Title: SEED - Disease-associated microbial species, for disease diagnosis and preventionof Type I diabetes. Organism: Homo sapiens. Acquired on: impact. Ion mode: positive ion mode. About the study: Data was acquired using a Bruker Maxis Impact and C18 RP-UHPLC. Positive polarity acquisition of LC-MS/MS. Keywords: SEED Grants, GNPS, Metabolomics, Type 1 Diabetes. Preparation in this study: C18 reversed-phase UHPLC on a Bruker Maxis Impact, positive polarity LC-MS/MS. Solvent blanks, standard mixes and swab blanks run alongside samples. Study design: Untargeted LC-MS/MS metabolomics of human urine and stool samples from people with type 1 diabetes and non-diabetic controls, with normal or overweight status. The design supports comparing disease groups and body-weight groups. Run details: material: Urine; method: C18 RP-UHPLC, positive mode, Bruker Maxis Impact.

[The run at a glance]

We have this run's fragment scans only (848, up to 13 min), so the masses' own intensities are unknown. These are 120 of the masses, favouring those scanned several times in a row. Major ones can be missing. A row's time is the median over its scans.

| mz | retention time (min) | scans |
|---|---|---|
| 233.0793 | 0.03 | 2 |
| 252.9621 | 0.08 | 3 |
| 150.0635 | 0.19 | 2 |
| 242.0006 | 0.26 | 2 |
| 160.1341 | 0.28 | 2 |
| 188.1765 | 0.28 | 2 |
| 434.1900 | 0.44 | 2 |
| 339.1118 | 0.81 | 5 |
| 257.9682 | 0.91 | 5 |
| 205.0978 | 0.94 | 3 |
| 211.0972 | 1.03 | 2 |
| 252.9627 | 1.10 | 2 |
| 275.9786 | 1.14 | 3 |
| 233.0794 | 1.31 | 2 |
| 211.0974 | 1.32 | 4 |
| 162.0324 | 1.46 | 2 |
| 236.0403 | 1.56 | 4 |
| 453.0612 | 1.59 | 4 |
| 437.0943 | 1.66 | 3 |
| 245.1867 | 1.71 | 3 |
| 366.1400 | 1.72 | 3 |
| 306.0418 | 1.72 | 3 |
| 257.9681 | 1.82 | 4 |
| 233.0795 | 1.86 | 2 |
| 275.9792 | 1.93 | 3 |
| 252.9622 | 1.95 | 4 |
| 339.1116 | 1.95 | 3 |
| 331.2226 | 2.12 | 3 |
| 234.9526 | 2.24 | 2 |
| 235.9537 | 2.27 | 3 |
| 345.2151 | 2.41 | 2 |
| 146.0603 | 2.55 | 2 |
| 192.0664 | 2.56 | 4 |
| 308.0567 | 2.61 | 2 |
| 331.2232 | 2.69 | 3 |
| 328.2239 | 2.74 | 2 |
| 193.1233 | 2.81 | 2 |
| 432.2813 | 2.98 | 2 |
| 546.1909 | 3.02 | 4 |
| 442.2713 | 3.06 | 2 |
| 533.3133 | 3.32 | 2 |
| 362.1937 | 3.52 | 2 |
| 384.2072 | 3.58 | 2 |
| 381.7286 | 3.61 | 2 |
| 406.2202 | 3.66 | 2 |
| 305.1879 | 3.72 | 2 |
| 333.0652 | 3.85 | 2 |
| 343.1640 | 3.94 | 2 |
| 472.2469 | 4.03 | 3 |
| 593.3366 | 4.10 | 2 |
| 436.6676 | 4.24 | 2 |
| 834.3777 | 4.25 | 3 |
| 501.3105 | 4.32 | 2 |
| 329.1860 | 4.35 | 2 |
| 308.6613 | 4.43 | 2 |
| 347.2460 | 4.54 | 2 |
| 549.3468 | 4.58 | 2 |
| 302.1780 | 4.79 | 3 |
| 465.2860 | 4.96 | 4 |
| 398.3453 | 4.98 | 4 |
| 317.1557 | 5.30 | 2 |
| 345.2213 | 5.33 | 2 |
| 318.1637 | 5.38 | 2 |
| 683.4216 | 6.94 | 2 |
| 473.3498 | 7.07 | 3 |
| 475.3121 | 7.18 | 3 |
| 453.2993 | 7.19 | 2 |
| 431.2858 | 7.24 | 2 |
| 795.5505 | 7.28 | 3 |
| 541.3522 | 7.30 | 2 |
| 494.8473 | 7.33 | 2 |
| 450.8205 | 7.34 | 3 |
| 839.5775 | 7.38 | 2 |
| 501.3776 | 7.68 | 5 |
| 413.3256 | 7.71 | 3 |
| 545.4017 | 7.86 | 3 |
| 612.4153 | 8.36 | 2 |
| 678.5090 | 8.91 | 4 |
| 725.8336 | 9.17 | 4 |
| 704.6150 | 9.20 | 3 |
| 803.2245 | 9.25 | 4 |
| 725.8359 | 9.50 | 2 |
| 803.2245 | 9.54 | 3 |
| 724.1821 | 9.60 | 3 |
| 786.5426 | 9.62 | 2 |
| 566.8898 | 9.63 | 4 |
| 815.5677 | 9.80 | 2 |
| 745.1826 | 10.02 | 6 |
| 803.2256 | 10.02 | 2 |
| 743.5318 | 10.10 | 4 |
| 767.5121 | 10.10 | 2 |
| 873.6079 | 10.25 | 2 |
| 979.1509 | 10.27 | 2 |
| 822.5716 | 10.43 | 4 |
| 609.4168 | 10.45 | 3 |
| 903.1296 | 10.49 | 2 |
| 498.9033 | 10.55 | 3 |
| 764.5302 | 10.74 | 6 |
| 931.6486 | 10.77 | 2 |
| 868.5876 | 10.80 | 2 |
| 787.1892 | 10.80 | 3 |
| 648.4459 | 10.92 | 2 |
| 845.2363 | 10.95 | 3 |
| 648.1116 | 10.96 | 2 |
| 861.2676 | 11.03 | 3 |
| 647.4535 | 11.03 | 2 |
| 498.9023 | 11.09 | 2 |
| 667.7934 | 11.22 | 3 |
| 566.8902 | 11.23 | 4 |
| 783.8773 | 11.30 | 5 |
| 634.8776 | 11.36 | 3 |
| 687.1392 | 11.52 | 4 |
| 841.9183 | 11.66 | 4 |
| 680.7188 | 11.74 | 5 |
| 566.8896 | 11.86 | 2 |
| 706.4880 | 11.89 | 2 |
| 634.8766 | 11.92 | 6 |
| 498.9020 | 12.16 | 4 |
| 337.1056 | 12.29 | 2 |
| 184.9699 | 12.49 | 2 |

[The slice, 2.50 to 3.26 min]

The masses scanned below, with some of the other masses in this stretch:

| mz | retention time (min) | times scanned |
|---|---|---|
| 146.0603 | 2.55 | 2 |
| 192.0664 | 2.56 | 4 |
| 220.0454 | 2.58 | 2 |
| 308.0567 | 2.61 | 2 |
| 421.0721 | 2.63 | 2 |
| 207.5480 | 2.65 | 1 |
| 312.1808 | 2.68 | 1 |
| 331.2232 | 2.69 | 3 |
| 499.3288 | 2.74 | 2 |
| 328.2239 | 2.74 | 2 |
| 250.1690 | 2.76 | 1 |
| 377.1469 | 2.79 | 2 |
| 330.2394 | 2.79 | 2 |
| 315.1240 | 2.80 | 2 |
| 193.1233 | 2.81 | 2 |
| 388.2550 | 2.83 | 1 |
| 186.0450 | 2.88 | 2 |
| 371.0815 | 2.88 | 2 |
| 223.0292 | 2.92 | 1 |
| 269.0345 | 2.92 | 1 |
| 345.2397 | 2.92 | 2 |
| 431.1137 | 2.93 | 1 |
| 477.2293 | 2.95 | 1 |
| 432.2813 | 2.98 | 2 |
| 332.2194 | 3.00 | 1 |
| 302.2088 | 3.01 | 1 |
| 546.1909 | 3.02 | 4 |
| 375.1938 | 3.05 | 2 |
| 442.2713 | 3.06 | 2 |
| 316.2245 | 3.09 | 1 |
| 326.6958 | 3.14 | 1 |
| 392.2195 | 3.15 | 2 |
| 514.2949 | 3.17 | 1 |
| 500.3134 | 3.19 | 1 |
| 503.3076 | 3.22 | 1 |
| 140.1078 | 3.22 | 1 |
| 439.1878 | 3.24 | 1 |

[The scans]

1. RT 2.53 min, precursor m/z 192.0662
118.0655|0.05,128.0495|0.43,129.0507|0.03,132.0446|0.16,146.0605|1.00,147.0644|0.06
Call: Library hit: (2-oxo-2,3-dihydro-1H-indol-3-yl)acetic acid; C10H9NO3; [M+H]+; O=C(O)CC1C(O)=Nc2ccccc21. Alternative with the same formula: 2-oxo-1,2,3,4-tetrahydroquinoline-4-carboxylic acid (O=C1CC(C(=O)O)c2ccccc2N1).
Annotated peaks:
- 146.0605 = C9H8NO+
- 132.0446 = C8H6NO+
- 128.0495 = C9H6N+
- 118.0655 = C8H8N+

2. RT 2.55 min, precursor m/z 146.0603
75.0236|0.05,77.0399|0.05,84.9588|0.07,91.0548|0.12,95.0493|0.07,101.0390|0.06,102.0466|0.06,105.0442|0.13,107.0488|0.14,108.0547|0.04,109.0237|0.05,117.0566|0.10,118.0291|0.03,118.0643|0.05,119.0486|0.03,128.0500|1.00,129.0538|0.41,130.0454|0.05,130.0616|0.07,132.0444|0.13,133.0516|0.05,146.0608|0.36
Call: Composition C9H8NO+; not identified further.
Annotated peaks:
- 146.0608 = precursor
- 132.0444 = C8H6NO+
- 128.0500 = C9H6N+
- 118.0643 = C8H8N+
- 107.0488 = C7H7O+
- 101.0390 = C8H5+
- 91.0548 = C7H7+
- 77.0399 = C6H5+

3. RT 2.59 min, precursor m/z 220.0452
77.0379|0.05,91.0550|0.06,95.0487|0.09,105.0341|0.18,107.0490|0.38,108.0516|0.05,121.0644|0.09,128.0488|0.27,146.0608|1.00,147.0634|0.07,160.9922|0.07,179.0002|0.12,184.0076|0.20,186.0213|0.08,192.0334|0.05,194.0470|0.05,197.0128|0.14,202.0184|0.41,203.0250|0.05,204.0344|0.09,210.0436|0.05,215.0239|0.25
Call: Probably not a sample metabolite as such: calcium adduct ion, CaC10H14NS+.

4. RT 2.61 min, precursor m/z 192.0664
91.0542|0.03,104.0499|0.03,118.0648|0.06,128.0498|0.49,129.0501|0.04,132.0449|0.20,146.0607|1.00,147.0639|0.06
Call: Putatively (2-oxo-2,3-dihydro-1H-indol-3-yl)acetic acid (C10H9NO3, [M+H]+): O=C(O)CC1C(O)=Nc2ccccc21 Could also be 2-oxo-1,2,3,4-tetrahydroquinoline-4-carboxylic acid (O=C1CC(C(=O)O)c2ccccc2N1).
Annotated peaks:
- 146.0607 = C9H8NO+
- 132.0449 = C8H6NO+
- 128.0498 = C9H6N+
- 118.0648 = C8H8N+
- 104.0499 = C7H6N+
- 91.0542 = C7H7+

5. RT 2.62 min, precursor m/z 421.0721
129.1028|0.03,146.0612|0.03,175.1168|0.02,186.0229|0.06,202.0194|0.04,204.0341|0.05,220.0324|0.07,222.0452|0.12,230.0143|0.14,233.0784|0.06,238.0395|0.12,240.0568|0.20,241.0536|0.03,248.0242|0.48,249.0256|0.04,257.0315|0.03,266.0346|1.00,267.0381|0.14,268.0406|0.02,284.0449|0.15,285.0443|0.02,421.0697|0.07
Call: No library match. Formula candidates: C18H17N2O8S+, score 0.09.

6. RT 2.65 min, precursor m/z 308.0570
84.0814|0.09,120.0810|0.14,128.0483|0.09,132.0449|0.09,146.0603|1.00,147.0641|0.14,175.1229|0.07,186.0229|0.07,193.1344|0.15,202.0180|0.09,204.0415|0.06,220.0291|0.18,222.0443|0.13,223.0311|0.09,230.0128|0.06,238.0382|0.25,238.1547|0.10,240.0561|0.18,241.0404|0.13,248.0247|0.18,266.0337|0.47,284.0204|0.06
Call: Probably not a sample metabolite as such: calcium adduct ion, CaC13H16O6+.

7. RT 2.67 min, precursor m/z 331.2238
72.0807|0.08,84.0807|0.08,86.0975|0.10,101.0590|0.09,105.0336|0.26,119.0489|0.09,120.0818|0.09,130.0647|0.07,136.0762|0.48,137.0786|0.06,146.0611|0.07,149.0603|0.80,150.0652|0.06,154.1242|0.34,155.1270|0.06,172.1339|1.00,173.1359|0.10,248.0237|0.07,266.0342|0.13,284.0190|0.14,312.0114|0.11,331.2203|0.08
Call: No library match. Formula candidates: C16H31N2O5+, score 0.24. Small ions: 86.0975 C5H12N+, 84.0807 C5H10N+, 72.0807 C4H10N+.

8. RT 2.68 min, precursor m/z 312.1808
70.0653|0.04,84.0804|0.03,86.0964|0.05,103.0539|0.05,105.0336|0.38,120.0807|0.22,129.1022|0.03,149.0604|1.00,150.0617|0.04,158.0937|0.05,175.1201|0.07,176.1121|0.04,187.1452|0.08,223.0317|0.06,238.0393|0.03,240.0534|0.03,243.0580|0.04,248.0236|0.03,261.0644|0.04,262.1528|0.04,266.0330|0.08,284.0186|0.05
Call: Best ion formula, uncertain: C16H26NO5+. This ion alone may not settle the call.
Annotated peaks:
- 149.0604 = C9H9O2+
- 120.0807 = C8H10N+
- 105.0336 = C7H5O+
- 103.0539 = C8H7+
- 86.0964 = C5H12N+
- 70.0653 = C4H8N+

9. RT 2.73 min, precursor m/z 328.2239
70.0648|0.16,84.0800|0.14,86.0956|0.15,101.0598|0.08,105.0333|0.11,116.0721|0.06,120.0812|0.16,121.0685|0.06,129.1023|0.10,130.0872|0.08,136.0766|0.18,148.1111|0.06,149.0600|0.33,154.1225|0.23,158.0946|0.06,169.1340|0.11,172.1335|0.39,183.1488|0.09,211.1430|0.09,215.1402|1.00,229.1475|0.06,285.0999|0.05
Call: Likely formula C16H29N3O4 ([M+H]+, ion C16H30N3O4+).
Possible structures for C16H29N3O4 [M+H]+ (probability):
- Ile-Pro-Val, CCC(C)C(N)C(=O)N1CCCC1C(=O)NC(C(=O)O)C(C)C: 0.19
- Leu-Pro-Val, CC(C)CC(N)C(=O)N1CCCC1C(=O)NC(C(=O)O)C(C)C: 0.06
- none of these: 0.75
Annotated peaks:
- 215.1402 = C10H19N2O3+
- 211.1430 = C11H19N2O2+
- 183.1488 = C10H19N2O+
- 172.1335 = C9H18NO2+
- 169.1340 = C9H17N2O+
- 154.1225 = C9H16NO+
- 149.0600 = C9H9O2+
- 148.1111 = C10H14N+
- 136.0766 = C8H10NO+
- 130.0872 = C6H12NO2+
- 129.1023 = C6H13N2O+
- 120.0812 = C8H10N+
- 116.0721 = C5H10NO2+
- 105.0333 = C7H5O+
- 101.0598 = C5H9O2+
- 86.0956 = C5H12N+
- 84.0800 = C5H10N+
- 70.0648 = C4H8N+

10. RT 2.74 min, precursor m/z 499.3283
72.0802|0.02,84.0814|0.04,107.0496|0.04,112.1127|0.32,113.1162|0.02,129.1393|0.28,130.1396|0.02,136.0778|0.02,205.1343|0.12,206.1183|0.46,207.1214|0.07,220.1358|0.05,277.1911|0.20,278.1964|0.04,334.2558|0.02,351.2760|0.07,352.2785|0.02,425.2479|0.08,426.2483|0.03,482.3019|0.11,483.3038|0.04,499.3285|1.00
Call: [M+H]+ of C28H42N4O4; a weak lead is O=C(CCc1ccccc1O)NCCCNCCCCNCCCNC(=O)CCc1ccccc1O or something close to it. Likely class: Phenols.
Possible structures for C28H42N4O4 [M+H]+ (probability):
- O=C(CCc1ccccc1O)NCCCNCCCCNCCCNC(=O)CCc1ccccc1O: 0.17
- NCCCNCCCCN(CCCNC(=O)CCc1ccc(O)cc1)C(=O)CCc1ccc(O)cc1 (in silico): 0.07
- O=C(CCc1ccc(O)cc1)NCCCNCCCCNCCCNC(=O)CCc1ccc(O)cc1: 0.04
- none of these: 0.72
Annotated peaks:
- 499.3285 = precursor
- 482.3019 = C28H40N3O4+
- 425.2479 = C25H33N2O4+
- 334.2558 = C24H32N+
- 277.1911 = C16H25N2O2+
- 220.1358 = C13H18NO2+
- 206.1183 = C12H16NO2+
- 205.1343 = C12H17N2O+
- 129.1393 = C7H17N2+
- 112.1127 = C7H14N+
- 107.0496 = C7H7O+
- 84.0814 = C5H10N+
- 72.0802 = C4H10N+

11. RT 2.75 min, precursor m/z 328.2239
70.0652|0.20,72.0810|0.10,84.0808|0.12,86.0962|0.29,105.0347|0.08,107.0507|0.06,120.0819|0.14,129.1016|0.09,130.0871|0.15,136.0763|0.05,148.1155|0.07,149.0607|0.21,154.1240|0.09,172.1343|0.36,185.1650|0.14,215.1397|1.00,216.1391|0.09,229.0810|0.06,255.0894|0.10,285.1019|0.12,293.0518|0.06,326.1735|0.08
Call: Likely formula C16H29N3O4 ([M+H]+, ion C16H30N3O4+).
Possible structures for C16H29N3O4 [M+H]+ (probability):
- Ile-Pro-Val, CCC(C)C(N)C(=O)N1CCCC1C(=O)NC(C(=O)O)C(C)C: 0.06
- Ile-Val-Pro, CCC(C)C(N)C(=O)NC(C(=O)N1CCCC1C(=O)O)C(C)C: 0.05
- none of these: 0.89
Annotated peaks:
- 216.1391 = C14H18NO+
- 215.1397 = C10H19N2O3+
- 185.1650 = C10H21N2O+
- 172.1343 = C9H18NO2+
- 154.1240 = C9H16NO+
- 149.0607 = C9H9O2+
- 136.0763 = C8H10NO+
- 130.0871 = C6H12NO2+
- 129.1016 = C6H13N2O+
- 120.0819 = C8H10N+
- 107.0507 = C7H7O+
- 105.0347 = C7H5O+
- 86.0962 = C5H12N+
- 84.0808 = C5H10N+
- 72.0810 = C4H10N+
- 70.0652 = C4H8N+

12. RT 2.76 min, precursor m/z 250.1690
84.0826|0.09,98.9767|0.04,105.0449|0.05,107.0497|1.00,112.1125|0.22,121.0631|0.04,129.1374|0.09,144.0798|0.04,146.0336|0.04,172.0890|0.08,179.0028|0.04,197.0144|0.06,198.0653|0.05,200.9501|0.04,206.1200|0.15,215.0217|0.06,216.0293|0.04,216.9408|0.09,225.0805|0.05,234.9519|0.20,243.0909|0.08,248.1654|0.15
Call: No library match. No formula scored well. Small ions: 129.1374 C7H17N2+, 112.1125 C7H14N+, 84.0826 C5H10N+.

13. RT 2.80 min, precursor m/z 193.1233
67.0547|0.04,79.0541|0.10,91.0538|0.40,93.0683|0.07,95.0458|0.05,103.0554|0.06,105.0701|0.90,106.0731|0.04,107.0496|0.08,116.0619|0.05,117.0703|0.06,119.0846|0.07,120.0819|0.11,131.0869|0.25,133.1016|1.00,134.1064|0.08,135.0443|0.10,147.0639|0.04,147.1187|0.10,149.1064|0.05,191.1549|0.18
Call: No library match. Formula candidates: C12H17O2+, score 0.81. Assuming C12H17O2+: assigned ions: 147.1187 C11H15+, 135.0443 C8H7O2+, 133.1016 C10H13+, 131.0869 C10H11+, 119.0846 C9H11+, 117.0703 C9H9+, 107.0496 C7H7O+, 105.0701 C8H9+, 103.0554 C8H7+, 93.0683 C7H9+, 91.0538 C7H7+, 79.0541 C6H7+. Neutral losses: C2H4O2 to 133.1016.

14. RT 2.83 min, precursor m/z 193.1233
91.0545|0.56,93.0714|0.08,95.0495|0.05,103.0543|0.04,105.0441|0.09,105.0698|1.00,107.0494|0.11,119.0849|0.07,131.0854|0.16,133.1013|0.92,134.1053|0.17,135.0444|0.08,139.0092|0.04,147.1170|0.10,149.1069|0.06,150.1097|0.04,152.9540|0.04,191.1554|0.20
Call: Composition C12H17O2+; not identified further.
Annotated peaks:
- 147.1170 = C11H15+
- 135.0444 = C8H7O2+
- 133.1013 = C10H13+
- 131.0854 = C10H11+
- 119.0849 = C9H11+
- 107.0494 = C7H7O+
- 105.0698 = C8H9+
- 103.0543 = C8H7+
- 95.0495 = C6H7O+
- 93.0714 = C7H9+
- 91.0545 = C7H7+

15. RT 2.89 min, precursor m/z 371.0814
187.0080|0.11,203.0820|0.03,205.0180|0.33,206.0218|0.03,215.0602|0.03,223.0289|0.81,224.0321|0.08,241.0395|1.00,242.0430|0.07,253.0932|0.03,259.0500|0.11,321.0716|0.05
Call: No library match. Formula candidates: C17H15N4O4S+, score 0.18.

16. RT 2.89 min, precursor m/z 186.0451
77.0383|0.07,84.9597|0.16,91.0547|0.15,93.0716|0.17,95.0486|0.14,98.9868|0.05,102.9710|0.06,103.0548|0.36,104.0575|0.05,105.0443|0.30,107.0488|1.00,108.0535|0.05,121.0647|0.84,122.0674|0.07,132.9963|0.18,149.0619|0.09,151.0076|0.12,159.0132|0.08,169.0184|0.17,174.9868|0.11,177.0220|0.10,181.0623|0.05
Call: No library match. Formula candidates: C8H9KN3+, score 0.36. Neutral losses: NH3 to 169.0184, H2O + NH3 to 151.0076.

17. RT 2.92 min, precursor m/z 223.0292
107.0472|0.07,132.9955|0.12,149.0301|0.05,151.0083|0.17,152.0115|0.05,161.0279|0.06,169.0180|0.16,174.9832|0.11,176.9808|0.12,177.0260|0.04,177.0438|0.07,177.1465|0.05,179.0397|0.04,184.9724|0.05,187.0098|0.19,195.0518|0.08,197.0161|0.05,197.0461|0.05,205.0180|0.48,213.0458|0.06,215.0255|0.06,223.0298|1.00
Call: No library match. No formula scored well. Neutral losses: H2O to 205.0180, 2 H2O to 187.0098, C2H2O3 to 149.0301.

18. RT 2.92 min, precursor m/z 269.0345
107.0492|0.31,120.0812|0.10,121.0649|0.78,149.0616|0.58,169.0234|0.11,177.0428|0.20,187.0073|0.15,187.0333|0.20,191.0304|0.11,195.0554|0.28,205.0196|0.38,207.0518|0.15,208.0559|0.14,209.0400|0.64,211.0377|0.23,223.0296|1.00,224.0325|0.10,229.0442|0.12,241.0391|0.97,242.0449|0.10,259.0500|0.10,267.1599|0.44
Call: Formula only (level 4): C8H10ClFN2O5, [M+H]+.
Annotated peaks:
- 241.0391 = C7H11ClFN2O4+
- 223.0296 = C7H9ClFN2O3+
- 205.0196 = C7H7ClFN2O2+
- 187.0333 = C6H7N2O5+
- 187.0073 = C7H5ClFN2O+
- 177.0428 = C6H10ClN2O2+
- 169.0234 = C6H5N2O4+
- 149.0616 = C6H10FO3+

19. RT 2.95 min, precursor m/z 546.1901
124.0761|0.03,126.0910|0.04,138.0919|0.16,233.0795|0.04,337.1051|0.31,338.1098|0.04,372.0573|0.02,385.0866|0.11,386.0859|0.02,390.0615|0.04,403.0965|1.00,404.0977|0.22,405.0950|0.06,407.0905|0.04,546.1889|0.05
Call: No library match. Formula candidates: C26H32N3O8S+, score 0.14.

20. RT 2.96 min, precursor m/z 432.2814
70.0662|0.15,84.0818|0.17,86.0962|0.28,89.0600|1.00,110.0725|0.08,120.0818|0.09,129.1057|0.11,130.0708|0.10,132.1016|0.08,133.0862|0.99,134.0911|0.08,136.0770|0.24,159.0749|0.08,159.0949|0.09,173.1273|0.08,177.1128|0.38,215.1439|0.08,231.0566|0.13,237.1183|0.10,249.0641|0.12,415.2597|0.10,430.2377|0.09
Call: Composition C18H42NO10+; not identified further.
Annotated peaks:
- 215.1439 = C15H19O+
- 177.1128 = C8H17O4+
- 133.0862 = C6H13O3+
- 89.0600 = C4H9O2+

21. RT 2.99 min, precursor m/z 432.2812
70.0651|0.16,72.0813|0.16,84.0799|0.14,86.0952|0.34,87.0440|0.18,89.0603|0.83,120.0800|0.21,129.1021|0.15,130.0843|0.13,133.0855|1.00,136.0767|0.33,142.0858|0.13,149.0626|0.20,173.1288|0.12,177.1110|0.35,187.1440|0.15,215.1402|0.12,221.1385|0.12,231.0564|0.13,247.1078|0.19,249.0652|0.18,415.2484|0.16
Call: Composition C18H42NO10+; not identified further.
Annotated peaks:
- 221.1385 = C10H21O5+
- 177.1110 = C8H17O4+
- 133.0855 = C6H13O3+
- 89.0603 = C4H9O2+
- 87.0440 = C4H7O2+

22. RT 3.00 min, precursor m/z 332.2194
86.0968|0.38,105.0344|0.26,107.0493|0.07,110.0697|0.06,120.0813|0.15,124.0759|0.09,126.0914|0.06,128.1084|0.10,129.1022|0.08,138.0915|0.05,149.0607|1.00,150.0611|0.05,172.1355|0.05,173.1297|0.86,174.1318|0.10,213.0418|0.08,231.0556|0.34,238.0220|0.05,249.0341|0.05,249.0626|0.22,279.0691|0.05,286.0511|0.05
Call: Likely formula C15H29N3O5 ([M+H]+, ion C15H30N3O5+).
Possible structures for C15H29N3O5 [M+H]+ (probability):
- Ser-Leu-Leu, CC(C)CC(NC(=O)C(CC(C)C)NC(=O)C(N)CO)C(=O)O: 0.15
- Ser-Ile-Leu, CCC(C)C(NC(=O)C(N)CO)C(=O)NC(CC(C)C)C(=O)O: 0.05
- Ser-Leu-Ile, CCC(C)C(NC(=O)C(CC(C)C)NC(=O)C(N)CO)C(=O)O: 0.04
- Ser-Ile-Ile, CCC(C)C(NC(=O)C(NC(=O)C(N)CO)C(C)CC)C(=O)O: 0.04
- none of these: 0.72
Annotated peaks:
- 173.1297 = C8H17N2O2+
- 149.0607 = C9H9O2+
- 138.0915 = C8H12NO+
- 129.1022 = C6H13N2O+
- 128.1084 = C7H14NO+
- 126.0914 = C7H12NO+
- 124.0759 = C7H10NO+
- 120.0813 = C8H10N+
- 110.0697 = C5H8N3+
- 107.0493 = C7H7O+
- 105.0344 = C7H5O+
- 86.0968 = C5H12N+

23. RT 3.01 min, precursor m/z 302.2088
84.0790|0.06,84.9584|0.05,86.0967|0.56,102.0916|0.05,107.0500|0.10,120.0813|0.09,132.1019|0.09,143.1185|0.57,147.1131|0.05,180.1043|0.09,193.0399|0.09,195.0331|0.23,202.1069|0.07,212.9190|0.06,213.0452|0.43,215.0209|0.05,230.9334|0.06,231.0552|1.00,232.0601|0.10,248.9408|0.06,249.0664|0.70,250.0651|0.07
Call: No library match. No formula scored well. Small ions: 86.0967 C5H12N+, 84.0790 C5H10N+. Possible markers: 86.0967 (leucine or isoleucine immonium).

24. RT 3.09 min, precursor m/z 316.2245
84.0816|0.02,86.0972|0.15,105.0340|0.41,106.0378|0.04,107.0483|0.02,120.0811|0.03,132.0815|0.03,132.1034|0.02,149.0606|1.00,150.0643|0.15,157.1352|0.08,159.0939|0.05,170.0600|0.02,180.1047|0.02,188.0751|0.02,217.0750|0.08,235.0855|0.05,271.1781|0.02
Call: Likely formula C15H29N3O4 ([M+H]+, ion C15H30N3O4+). A better scan would help confirm this.
Possible structures for C15H29N3O4 [M+H]+ (probability):
- Ala-Leu-Leu, CC(C)CC(NC(=O)C(CC(C)C)NC(=O)C(C)N)C(=O)O: 0.10
- Ala-Leu-Ile, CCC(C)C(NC(=O)C(CC(C)C)NC(=O)C(C)N)C(=O)O: 0.04
- Ala-Ile-Ile, CCC(C)C(NC(=O)C(NC(=O)C(C)N)C(C)CC)C(=O)O: 0.03
- Ala-Ile-Leu, CCC(C)C(NC(=O)C(C)N)C(=O)NC(CC(C)C)C(=O)O: 0.03
- none of these: 0.80
Annotated peaks:
- 157.1352 = C8H17N2O+
- 149.0606 = C9H9O2+
- 105.0340 = C7H5O+
- 86.0972 = C5H12N+

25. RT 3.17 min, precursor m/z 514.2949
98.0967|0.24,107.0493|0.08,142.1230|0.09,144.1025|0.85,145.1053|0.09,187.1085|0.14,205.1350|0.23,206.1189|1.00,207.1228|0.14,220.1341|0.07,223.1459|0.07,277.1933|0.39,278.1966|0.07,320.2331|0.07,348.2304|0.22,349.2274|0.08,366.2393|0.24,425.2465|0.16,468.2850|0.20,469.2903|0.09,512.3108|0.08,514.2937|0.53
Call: Best ion formula, uncertain: C28H40N3O6+.
Annotated peaks:
- 514.2937 = precursor
- 468.2850 = C27H38N3O4+
- 425.2465 = C25H33N2O4+
- 349.2274 = C23H29N2O+
- 320.2331 = C18H30N3O2+
- 220.1341 = C13H18NO2+
- 206.1189 = C12H16NO2+
- 205.1350 = C12H17N2O+
- 187.1085 = C8H15N2O3+
- 144.1025 = C7H14NO2+
- 142.1230 = C8H16NO+
- 107.0493 = C7H7O+
- 98.0967 = C6H12N+

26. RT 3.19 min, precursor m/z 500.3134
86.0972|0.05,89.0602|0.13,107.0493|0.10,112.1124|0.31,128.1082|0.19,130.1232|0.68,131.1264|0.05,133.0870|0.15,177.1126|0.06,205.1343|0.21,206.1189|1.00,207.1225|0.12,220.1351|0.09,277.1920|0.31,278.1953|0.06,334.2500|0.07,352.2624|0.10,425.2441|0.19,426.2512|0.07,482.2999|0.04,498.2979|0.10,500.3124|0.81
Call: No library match. Formula candidates: C26H47NO6P+, score 0.81. If right, neutral C26H46NO6P, [M+H]+. Assuming C26H47NO6P+: peaks explained: 425.2441 C23H38O5P+, 277.1920 C14H30O3P+, 220.1351 C13H18NO2+, 206.1189 C12H16NO2+, 130.1232 C7H16NO+, 128.1082 C7H14NO+, 112.1124 C7H14N+, 107.0493 C7H7O+, 86.0972 C5H12N+.

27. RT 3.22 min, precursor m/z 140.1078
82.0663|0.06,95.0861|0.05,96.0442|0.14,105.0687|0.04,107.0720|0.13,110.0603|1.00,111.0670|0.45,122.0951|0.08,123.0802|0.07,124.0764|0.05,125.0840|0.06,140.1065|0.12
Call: Likely formula C8H13NO ([M+H]+, ion C8H14NO+).
Annotated peaks:
- 140.1065 = precursor
- 124.0764 = C7H10NO+
- 123.0802 = C8H11O+
- 122.0951 = C8H12N+
- 110.0603 = C6H8NO+
- 105.0687 = C8H9+
- 96.0442 = C5H6NO+
- 95.0861 = C7H11+
- 82.0663 = C5H8N+

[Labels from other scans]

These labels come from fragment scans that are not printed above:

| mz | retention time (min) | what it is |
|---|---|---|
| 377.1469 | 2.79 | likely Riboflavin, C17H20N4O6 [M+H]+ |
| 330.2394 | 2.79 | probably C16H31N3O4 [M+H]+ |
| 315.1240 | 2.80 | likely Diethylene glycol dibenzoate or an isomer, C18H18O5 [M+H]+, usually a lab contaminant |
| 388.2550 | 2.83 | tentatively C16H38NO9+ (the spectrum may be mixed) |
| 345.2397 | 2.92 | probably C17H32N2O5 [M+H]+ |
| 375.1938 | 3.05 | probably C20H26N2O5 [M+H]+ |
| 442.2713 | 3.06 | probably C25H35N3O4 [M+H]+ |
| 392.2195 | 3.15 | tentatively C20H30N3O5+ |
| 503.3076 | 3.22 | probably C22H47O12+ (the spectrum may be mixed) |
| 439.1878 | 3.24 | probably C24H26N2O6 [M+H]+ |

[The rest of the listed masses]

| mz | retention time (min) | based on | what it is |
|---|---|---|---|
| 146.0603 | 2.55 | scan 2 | C9H8NO+ |
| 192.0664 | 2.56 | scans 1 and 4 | putatively (2-oxo-2,3-dihydro-1H-indol-3-yl)acetic acid or an isomer, C10H9NO3 [M+H]+ |
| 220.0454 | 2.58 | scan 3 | probably a calcium adduct ion |
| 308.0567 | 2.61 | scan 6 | probably a calcium adduct ion |
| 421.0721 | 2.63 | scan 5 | unknown |
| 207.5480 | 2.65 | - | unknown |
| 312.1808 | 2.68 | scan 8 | tentatively C16H26NO5+ |
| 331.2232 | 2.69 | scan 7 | unknown |
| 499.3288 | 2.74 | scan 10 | tentatively O=C(CCc1ccccc1O)NCCCNCCCCNCCCNC(=O)CCc1ccccc1O or an isomer, C28H42N4O4 [M+H]+ |
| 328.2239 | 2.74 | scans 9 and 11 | probably C16H29N3O4 [M+H]+ |
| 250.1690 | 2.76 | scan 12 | unknown |
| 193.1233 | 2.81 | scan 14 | C12H17O2+ |
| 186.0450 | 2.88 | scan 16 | unknown |
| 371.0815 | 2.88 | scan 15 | unknown |
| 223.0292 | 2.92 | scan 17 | unknown |
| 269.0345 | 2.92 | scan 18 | probably C8H10ClFN2O5 [M+H]+ |
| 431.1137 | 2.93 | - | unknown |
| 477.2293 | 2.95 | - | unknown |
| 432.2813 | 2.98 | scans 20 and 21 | C18H42NO10+ |
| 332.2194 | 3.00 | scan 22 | probably C15H29N3O5 [M+H]+ |
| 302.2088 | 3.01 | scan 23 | unknown |
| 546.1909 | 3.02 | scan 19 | unknown |
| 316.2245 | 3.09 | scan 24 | probably C15H29N3O4 [M+H]+ |
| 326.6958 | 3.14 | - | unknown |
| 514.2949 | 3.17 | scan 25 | tentatively C28H40N3O6+ |
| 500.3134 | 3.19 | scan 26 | unknown |
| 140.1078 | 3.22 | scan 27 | probably C8H13NO [M+H]+ |